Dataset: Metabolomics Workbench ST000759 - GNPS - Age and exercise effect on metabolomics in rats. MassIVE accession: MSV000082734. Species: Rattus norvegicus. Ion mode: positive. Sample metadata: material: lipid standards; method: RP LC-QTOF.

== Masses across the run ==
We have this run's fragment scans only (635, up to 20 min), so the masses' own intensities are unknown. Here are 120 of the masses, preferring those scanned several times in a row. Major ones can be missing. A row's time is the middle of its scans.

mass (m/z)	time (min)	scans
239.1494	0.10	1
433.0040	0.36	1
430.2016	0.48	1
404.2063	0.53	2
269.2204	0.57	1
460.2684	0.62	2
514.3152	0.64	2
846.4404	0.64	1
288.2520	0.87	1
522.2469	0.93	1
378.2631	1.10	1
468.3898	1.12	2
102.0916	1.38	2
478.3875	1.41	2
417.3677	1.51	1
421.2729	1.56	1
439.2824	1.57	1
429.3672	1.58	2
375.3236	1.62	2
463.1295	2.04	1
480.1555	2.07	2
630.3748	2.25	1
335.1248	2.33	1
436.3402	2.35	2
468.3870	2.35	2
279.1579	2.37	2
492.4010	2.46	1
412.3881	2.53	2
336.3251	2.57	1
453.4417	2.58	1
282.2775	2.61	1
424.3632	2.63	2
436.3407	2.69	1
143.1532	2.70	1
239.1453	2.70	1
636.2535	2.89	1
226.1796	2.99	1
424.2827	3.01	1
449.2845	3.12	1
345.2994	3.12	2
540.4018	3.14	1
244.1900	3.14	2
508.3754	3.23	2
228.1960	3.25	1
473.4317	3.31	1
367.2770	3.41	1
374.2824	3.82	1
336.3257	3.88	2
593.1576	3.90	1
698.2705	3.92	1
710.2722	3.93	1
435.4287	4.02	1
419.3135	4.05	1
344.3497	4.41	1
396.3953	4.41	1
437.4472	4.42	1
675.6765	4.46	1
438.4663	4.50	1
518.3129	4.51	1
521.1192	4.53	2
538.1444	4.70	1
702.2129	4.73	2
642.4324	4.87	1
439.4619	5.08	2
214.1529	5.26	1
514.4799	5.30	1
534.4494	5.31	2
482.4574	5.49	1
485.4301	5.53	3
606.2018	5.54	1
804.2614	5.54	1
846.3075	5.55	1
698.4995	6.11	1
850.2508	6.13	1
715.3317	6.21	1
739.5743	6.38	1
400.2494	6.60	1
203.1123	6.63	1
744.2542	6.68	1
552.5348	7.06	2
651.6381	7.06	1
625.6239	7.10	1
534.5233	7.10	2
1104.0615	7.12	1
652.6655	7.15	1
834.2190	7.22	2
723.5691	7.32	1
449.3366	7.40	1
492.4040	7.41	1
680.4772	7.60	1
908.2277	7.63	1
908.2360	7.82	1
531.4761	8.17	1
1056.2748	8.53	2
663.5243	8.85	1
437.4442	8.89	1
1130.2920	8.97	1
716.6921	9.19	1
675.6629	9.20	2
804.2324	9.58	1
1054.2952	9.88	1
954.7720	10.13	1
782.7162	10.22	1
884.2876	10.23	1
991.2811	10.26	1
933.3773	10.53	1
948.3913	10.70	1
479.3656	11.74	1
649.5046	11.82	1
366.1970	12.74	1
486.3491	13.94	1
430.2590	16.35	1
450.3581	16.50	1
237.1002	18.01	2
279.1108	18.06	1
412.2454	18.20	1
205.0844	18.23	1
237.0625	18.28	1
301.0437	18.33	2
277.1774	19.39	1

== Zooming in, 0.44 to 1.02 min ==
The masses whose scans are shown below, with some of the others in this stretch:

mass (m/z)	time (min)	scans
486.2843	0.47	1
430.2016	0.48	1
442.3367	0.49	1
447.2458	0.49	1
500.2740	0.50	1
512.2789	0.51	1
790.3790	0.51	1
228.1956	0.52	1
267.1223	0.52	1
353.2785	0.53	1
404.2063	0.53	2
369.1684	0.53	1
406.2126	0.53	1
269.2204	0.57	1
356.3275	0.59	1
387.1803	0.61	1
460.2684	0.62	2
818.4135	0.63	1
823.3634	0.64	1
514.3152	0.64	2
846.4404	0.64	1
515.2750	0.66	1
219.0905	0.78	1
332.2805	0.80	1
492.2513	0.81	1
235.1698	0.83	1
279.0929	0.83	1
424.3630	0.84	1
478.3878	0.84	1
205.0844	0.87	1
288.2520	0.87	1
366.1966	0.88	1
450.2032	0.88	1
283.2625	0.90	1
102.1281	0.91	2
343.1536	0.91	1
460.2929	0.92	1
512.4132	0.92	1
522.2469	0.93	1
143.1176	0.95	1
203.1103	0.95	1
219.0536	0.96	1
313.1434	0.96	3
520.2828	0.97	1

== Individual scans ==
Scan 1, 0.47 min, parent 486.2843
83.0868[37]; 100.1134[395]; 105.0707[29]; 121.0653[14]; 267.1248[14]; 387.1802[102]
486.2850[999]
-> Formula candidates: C28H40NO6+, score 0.29. Small ions: 100.1134 C6H14N+, 83.0868 C6H11+.

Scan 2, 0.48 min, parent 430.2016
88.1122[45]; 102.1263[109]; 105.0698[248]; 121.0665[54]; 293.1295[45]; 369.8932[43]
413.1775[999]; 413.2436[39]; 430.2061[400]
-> Formula candidates: C27H28NO4+, score 0.52; C19H32N3O6S+, score 0.14; C21H34Cl2N3O2+, score 0.11. If C27H28NO4+: peaks explained: 413.1775 C27H25O4+, 293.1295 C23H17+, 121.0665 C8H9O+, 105.0698 C8H9+. Precursor loses NH3 to 413.1775.

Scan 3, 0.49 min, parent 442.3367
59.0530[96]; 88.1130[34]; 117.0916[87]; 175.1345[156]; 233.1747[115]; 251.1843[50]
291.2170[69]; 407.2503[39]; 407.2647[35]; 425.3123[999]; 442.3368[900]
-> [M+NH4]+ of C21H44O8; probably PPG (7), CC(O)COC(C)COC(C)COC(C)COC(C)COC(C)COC(C)CO or a near isomer. Estimated probability 0.77.
Ranked candidates for C21H44O8 [M+NH4]+:
41% PPG (7), CC(O)COC(C)COC(C)COC(C)COC(C)COC(C)COC(C)CO
7% CC(O)COCC(C)OCC(C)OCC(C)OCC(C)OCC(C)OCC(C)O
6% OCCCOCCCOCCCOCCCOCCCOCCCOCCCO
46% none of these
Assigned peaks:
117.0916 C6H13O2+
175.1345 C9H19O3+
233.1747 C12H25O4+
251.1843 C12H27O5+ (loss of C9H21NO3)
425.3123 C21H45O8+ (loss of NH3)
442.3368 precursor

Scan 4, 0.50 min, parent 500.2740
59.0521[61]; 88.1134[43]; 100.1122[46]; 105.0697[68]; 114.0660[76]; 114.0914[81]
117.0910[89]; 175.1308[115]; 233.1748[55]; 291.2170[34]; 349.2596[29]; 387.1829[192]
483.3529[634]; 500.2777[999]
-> Small ions: 100.1122 C6H14N+, 88.1134 C5H14N+.

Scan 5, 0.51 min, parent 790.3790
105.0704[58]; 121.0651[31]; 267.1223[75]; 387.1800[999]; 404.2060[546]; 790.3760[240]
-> Ion formula probably C44H56NO12+. This ion alone may not settle the call. Estimated probability 0.66.
Assigned peaks:
105.0704 C8H9+
267.1223 C14H19O5+
387.1800 C22H27O6+
790.3760 precursor

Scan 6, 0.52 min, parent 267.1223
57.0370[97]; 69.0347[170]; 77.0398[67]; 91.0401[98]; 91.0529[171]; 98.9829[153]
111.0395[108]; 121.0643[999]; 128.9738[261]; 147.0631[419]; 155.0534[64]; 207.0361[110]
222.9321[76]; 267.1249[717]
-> Ion formula probably C14H19O5+. This scan alone may not settle the call. Estimated probability 0.73.
Assigned peaks:
69.0347 C4H5O+ (loss of C10H14O4)
77.0398 C6H5+ (loss of C8H14O5)
91.0401 C3H7O3+ (loss of C11H12O2)
91.0529 C7H7+ (loss of C7H12O5)
121.0643 C8H9O+ (loss of C6H10O4)
267.1249 precursor

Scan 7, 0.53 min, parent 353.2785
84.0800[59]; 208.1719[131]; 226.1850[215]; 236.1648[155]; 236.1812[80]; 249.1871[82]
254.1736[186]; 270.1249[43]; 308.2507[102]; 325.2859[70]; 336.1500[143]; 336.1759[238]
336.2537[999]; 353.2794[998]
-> Formula candidates: C20H37N2O3+, score 0.91. If right, neutral C20H36N2O3, [M+H]+. If C20H37N2O3+: fragment formulas: 336.2537 C20H34NO3+, 325.2859 C19H37N2O2+, 254.1736 C14H24NO3+, 249.1871 C16H25O2+, 236.1648 C14H22NO2+, 208.1719 C13H22NO+, 84.0800 C5H10N+. Precursor loses NH3 to 336.2537.

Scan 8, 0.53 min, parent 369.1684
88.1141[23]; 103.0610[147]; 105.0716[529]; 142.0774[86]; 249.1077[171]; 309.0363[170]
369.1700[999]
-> Ion formula probably C22H25O5+. This ion alone may not settle the call. Estimated probability 0.52.
Assigned peaks:
105.0716 C8H9+
369.1700 precursor

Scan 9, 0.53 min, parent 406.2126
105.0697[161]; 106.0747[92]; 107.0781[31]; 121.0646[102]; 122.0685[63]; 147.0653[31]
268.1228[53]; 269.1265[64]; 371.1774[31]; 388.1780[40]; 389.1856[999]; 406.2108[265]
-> Ion formula probably C22H30NO6+. The selected precursor is its M+2 isotope peak. Estimated probability 0.76.

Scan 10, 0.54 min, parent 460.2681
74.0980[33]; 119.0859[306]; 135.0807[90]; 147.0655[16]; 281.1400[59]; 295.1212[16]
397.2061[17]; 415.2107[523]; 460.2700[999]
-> Ion formula probably C26H38NO6+. Estimated probability 0.59.
Assigned peaks:
74.0980 C4H12N+
119.0859 C9H11+
135.0807 C9H11O+
281.1400 C15H21O5+ (loss of C11H17NO)
415.2107 C24H31O6+ (loss of C2H7N)
460.2700 precursor

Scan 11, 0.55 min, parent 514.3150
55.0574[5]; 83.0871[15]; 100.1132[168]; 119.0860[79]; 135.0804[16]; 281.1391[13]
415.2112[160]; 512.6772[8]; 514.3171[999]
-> Formula candidates: C30H44NO6+, score 0.29. Small ions: 100.1132 C6H14N+, 83.0871 C6H11+.

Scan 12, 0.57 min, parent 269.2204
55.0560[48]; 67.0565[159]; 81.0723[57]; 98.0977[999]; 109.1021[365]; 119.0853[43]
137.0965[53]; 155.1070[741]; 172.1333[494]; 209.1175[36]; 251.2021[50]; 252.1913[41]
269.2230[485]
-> Formula candidates: C15H29N2O2+, score 0.83. If C15H29N2O2+: fragment formulas: 172.1333 C9H18NO2+, 155.1070 C9H15O2+, 137.0965 C9H13O+, 119.0853 C9H11+, 109.1021 C8H13+, 98.0977 C6H12N+, 55.0560 C4H7+.

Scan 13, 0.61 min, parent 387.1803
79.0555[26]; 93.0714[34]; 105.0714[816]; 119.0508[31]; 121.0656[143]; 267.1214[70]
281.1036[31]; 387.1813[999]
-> [M+H]+ of C22H26O6; best candidate, uncertain: Cc1ccc(C2OC3COC(c4ccc(C)cc4)OC3C(C(O)CO)O2)cc1. Estimated probability 0.55.
Ranked candidates for C22H26O6 [M+H]+:
55% Cc1ccc(C2OC3COC(c4ccc(C)cc4)OC3C(C(O)CO)O2)cc1
4% Cc1ccccc1C1(C)OC2COC(c3ccccc3)OC2C(C(O)CO)O1
4% Cc1ccc(C2OCC(C3OC(c4ccc(C)cc4)OC3C(O)CO)O2)cc1
3% Cc1cccc(C2OC3COC(c4cccc(C)c4)OC3C(C(O)CO)O2)c1
34% none of these
Assigned peaks:
93.0714 C7H9+
105.0714 C8H9+
121.0656 C8H9O+
267.1214 C14H19O5+ (loss of C8H8O)
387.1813 precursor

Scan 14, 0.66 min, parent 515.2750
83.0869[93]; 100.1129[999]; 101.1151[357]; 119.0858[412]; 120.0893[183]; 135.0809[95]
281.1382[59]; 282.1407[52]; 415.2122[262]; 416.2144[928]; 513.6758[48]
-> Small ions: 100.1129 C6H14N+, 83.0869 C6H11+.

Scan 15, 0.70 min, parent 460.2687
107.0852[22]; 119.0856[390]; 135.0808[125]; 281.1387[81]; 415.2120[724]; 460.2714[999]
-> Ion formula probably C26H38NO6+. Estimated probability 0.59.
Assigned peaks:
119.0856 C9H11+
135.0808 C9H11O+
281.1387 C15H21O5+ (loss of C11H17NO)
415.2120 C24H31O6+ (loss of C2H7N)
460.2714 precursor

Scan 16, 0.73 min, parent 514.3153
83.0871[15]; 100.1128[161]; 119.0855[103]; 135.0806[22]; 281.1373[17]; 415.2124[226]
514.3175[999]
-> Formula candidates: C30H44NO6+, score 0.31. Small ions: 100.1128 C6H14N+, 83.0871 C6H11+.

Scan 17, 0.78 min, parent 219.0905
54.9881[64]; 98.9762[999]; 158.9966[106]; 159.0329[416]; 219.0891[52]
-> Likely metal adduct ion. Estimated probability 0.71.

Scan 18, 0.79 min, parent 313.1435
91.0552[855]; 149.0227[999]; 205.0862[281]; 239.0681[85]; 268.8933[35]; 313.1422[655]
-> [M+H]+ of C19H20O4; probably Benzyl butyl phthalate, CCCCOC(=O)c1ccccc1C(=O)OCc1ccccc1 or a near isomer. Estimated probability 0.81. Likely class: Benzene and substituted derivatives.
Ranked candidates for C19H20O4 [M+H]+:
45% Benzyl butyl phthalate, CCCCOC(=O)c1ccccc1C(=O)OCc1ccccc1
55% none of these
Assigned peaks:
91.0552 C7H7+
149.0227 C8H5O3+ (loss of C11H16O)
205.0862 C12H13O3+ (loss of C7H8O)
239.0681 C15H11O3+ (loss of C4H10O)
313.1422 precursor

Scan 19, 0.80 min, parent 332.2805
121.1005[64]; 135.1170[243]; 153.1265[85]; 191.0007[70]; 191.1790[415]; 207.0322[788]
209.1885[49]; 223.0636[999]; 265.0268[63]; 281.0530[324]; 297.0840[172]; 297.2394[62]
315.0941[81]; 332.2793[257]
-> Likely siloxane background ion. Estimated probability 0.95.

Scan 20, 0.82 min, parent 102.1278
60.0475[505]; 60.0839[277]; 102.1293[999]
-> Ion formula probably C6H16N+.

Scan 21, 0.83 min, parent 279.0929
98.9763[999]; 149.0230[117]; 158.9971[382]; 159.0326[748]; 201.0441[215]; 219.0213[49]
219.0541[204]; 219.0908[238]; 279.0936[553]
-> Likely metal adduct ion. Estimated probability 0.62.

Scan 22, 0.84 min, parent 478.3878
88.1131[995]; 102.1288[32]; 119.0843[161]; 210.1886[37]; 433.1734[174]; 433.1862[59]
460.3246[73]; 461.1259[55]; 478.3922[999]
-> Formula candidates: C29H52NO4+, score 0.40. Small ions: 88.1131 C5H14N+.

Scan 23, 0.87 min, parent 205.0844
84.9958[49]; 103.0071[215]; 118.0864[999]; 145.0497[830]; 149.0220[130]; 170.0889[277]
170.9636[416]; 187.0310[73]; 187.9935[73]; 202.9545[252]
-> Precursor loses C4H8 to 149.0220.

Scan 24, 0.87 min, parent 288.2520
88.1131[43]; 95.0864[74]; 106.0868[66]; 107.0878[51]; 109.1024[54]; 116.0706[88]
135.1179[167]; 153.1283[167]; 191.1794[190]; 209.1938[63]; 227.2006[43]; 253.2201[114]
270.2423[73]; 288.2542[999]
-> The ion is C16H34NO3+. Estimated probability 0.95.
Assigned peaks:
95.0864 C7H11+
109.1024 C8H13+
135.1179 C10H15+
153.1283 C10H17O+
191.1794 C14H23+
227.2006 C14H27O2+ (loss of C2H7NO)
270.2423 C16H32NO2+ (loss of H2O)
288.2542 precursor

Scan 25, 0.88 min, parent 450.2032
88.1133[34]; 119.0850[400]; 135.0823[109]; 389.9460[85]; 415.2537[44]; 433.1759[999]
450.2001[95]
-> Formula candidates: C22H32N3O5S+, score 0.38; C25H28N3O5+, score 0.22; C30H28NO3+, score 0.17. Precursor loses NH3 to 433.1759.

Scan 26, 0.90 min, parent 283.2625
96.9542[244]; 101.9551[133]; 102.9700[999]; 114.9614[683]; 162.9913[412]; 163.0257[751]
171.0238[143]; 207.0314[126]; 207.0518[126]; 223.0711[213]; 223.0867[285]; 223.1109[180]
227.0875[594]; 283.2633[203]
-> The ion is C18H35O2+. This scan alone may not settle the call. Some main peaks are unassigned, so the spectrum may be mixed.

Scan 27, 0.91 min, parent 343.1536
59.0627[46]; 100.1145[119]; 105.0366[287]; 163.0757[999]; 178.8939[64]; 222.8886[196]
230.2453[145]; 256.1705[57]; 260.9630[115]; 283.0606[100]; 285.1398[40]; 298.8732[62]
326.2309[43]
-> [M+H]+ of C20H22O5; best candidate, uncertain: Di(propylene glycol) dibenzoate, CC(COCC(C)OC(=O)c1ccccc1)OC(=O)c1ccccc1. Estimated probability 0.60.
Ranked candidates for C20H22O5 [M+H]+:
60% Di(propylene glycol) dibenzoate, CC(COCC(C)OC(=O)c1ccccc1)OC(=O)c1ccccc1
6% 3-(3-benzoyloxypropoxy)propyl benzoate, O=C(OCCCOCCCOC(=O)c1ccccc1)c1ccccc1
5% 2-(2-benzoyloxypropoxy)propyl benzoate, CC(COC(=O)c1ccccc1)OCC(C)OC(=O)c1ccccc1
29% none of these
Assigned peaks:
163.0757 C10H11O2+ (loss of C10H12O3)

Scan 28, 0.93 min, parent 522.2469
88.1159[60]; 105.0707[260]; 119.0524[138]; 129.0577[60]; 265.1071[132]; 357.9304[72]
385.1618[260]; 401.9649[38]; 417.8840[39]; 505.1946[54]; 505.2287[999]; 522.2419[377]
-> Formula candidates: C25H41NNaO7S+, score 0.08.

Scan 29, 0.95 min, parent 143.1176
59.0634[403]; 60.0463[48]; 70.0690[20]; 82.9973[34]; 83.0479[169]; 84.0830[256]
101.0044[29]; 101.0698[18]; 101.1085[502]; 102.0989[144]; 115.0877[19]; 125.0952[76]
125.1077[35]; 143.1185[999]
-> Ion formula probably C7H15N2O+. This ion alone may not settle the call.

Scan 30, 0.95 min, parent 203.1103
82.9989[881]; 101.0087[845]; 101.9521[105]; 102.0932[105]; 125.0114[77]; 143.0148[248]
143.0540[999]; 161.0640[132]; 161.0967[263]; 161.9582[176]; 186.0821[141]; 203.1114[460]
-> Precursor loses C3H6 to 161.0640.

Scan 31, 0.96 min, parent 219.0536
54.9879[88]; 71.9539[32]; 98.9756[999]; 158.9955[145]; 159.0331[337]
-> Likely metal adduct ion. Estimated probability 0.60.

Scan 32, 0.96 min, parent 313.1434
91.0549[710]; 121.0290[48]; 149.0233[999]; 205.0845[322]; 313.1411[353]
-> [M+H]+ of C19H20O4; probably Benzyl butyl phthalate, CCCCOC(=O)c1ccccc1C(=O)OCc1ccccc1 or a near isomer. Estimated probability 0.81.
Ranked candidates for C19H20O4 [M+H]+:
45% Benzyl butyl phthalate, CCCCOC(=O)c1ccccc1C(=O)OCc1ccccc1
55% none of these
Assigned peaks:
91.0549 C7H7+
121.0290 C7H5O2+ (loss of C12H16O2)
149.0233 C8H5O3+ (loss of C11H16O)
205.0845 C12H13O3+ (loss of C7H8O)
313.1411 precursor

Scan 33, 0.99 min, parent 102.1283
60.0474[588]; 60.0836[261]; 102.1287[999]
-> Ion formula probably C6H16N+.

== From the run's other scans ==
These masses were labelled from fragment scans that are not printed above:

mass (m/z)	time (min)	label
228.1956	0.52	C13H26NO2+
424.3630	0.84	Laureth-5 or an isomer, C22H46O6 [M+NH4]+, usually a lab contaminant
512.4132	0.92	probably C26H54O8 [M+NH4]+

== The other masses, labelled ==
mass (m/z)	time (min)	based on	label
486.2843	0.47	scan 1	not assigned
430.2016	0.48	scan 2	not assigned
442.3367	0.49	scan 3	likely PPG (7) or an isomer, C21H44O8 [M+NH4]+, usually a lab contaminant
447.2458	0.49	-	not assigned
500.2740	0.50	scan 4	not assigned
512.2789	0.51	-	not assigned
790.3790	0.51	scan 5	tentatively C44H56NO12+
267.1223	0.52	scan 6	tentatively C14H19O5+
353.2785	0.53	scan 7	not assigned
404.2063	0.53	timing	probably [M+NH4]+ of the molecule that gives 387.1803 (C22H26O6)
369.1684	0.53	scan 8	tentatively C22H25O5+
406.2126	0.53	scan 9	perhaps an isotope peak of C22H30NO6+
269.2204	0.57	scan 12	not assigned
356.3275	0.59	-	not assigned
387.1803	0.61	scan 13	tentatively Cc1ccc(C2OC3COC(c4ccc(C)cc4)OC3C(C(O)CO)O2)cc1, C22H26O6 [M+H]+
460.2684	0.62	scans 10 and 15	tentatively C26H38NO6+
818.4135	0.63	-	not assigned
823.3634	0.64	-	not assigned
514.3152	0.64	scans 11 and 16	not assigned
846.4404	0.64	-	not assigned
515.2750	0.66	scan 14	not assigned
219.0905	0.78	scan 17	probably a metal adduct ion
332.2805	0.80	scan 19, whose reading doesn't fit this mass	not assigned
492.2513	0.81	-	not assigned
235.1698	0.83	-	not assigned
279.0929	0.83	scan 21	probably a metal adduct ion
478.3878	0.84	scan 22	not assigned
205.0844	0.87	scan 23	not assigned
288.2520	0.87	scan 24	C16H34NO3+
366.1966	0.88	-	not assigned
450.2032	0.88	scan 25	not assigned
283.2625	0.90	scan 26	probably C18H35O2+ (the spectrum may be mixed)
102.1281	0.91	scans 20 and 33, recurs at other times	tentatively C6H16N+ (perhaps background, or a peak's tail)
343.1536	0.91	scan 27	tentatively Di(propylene glycol) dibenzoate, C20H22O5 [M+H]+, usually a lab contaminant
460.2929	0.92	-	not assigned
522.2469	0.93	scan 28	not assigned
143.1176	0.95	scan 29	tentatively C7H15N2O+
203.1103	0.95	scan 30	not assigned
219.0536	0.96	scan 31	probably a metal adduct ion
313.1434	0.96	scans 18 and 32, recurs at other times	likely Benzyl butyl phthalate or an isomer, C19H20O4 [M+H]+, usually a lab contaminant (perhaps background, or a peak's tail)
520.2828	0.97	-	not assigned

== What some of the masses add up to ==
- At 0.61 min, 2 masses probably come from one molecule, tentatively Cc1ccc(C2OC3COC(c4ccc(C)cc4)OC3C(C(O)CO)O2)cc1 (C22H26O6): 387.1803 [M+H]+ and 404.2063 [M+NH4]+.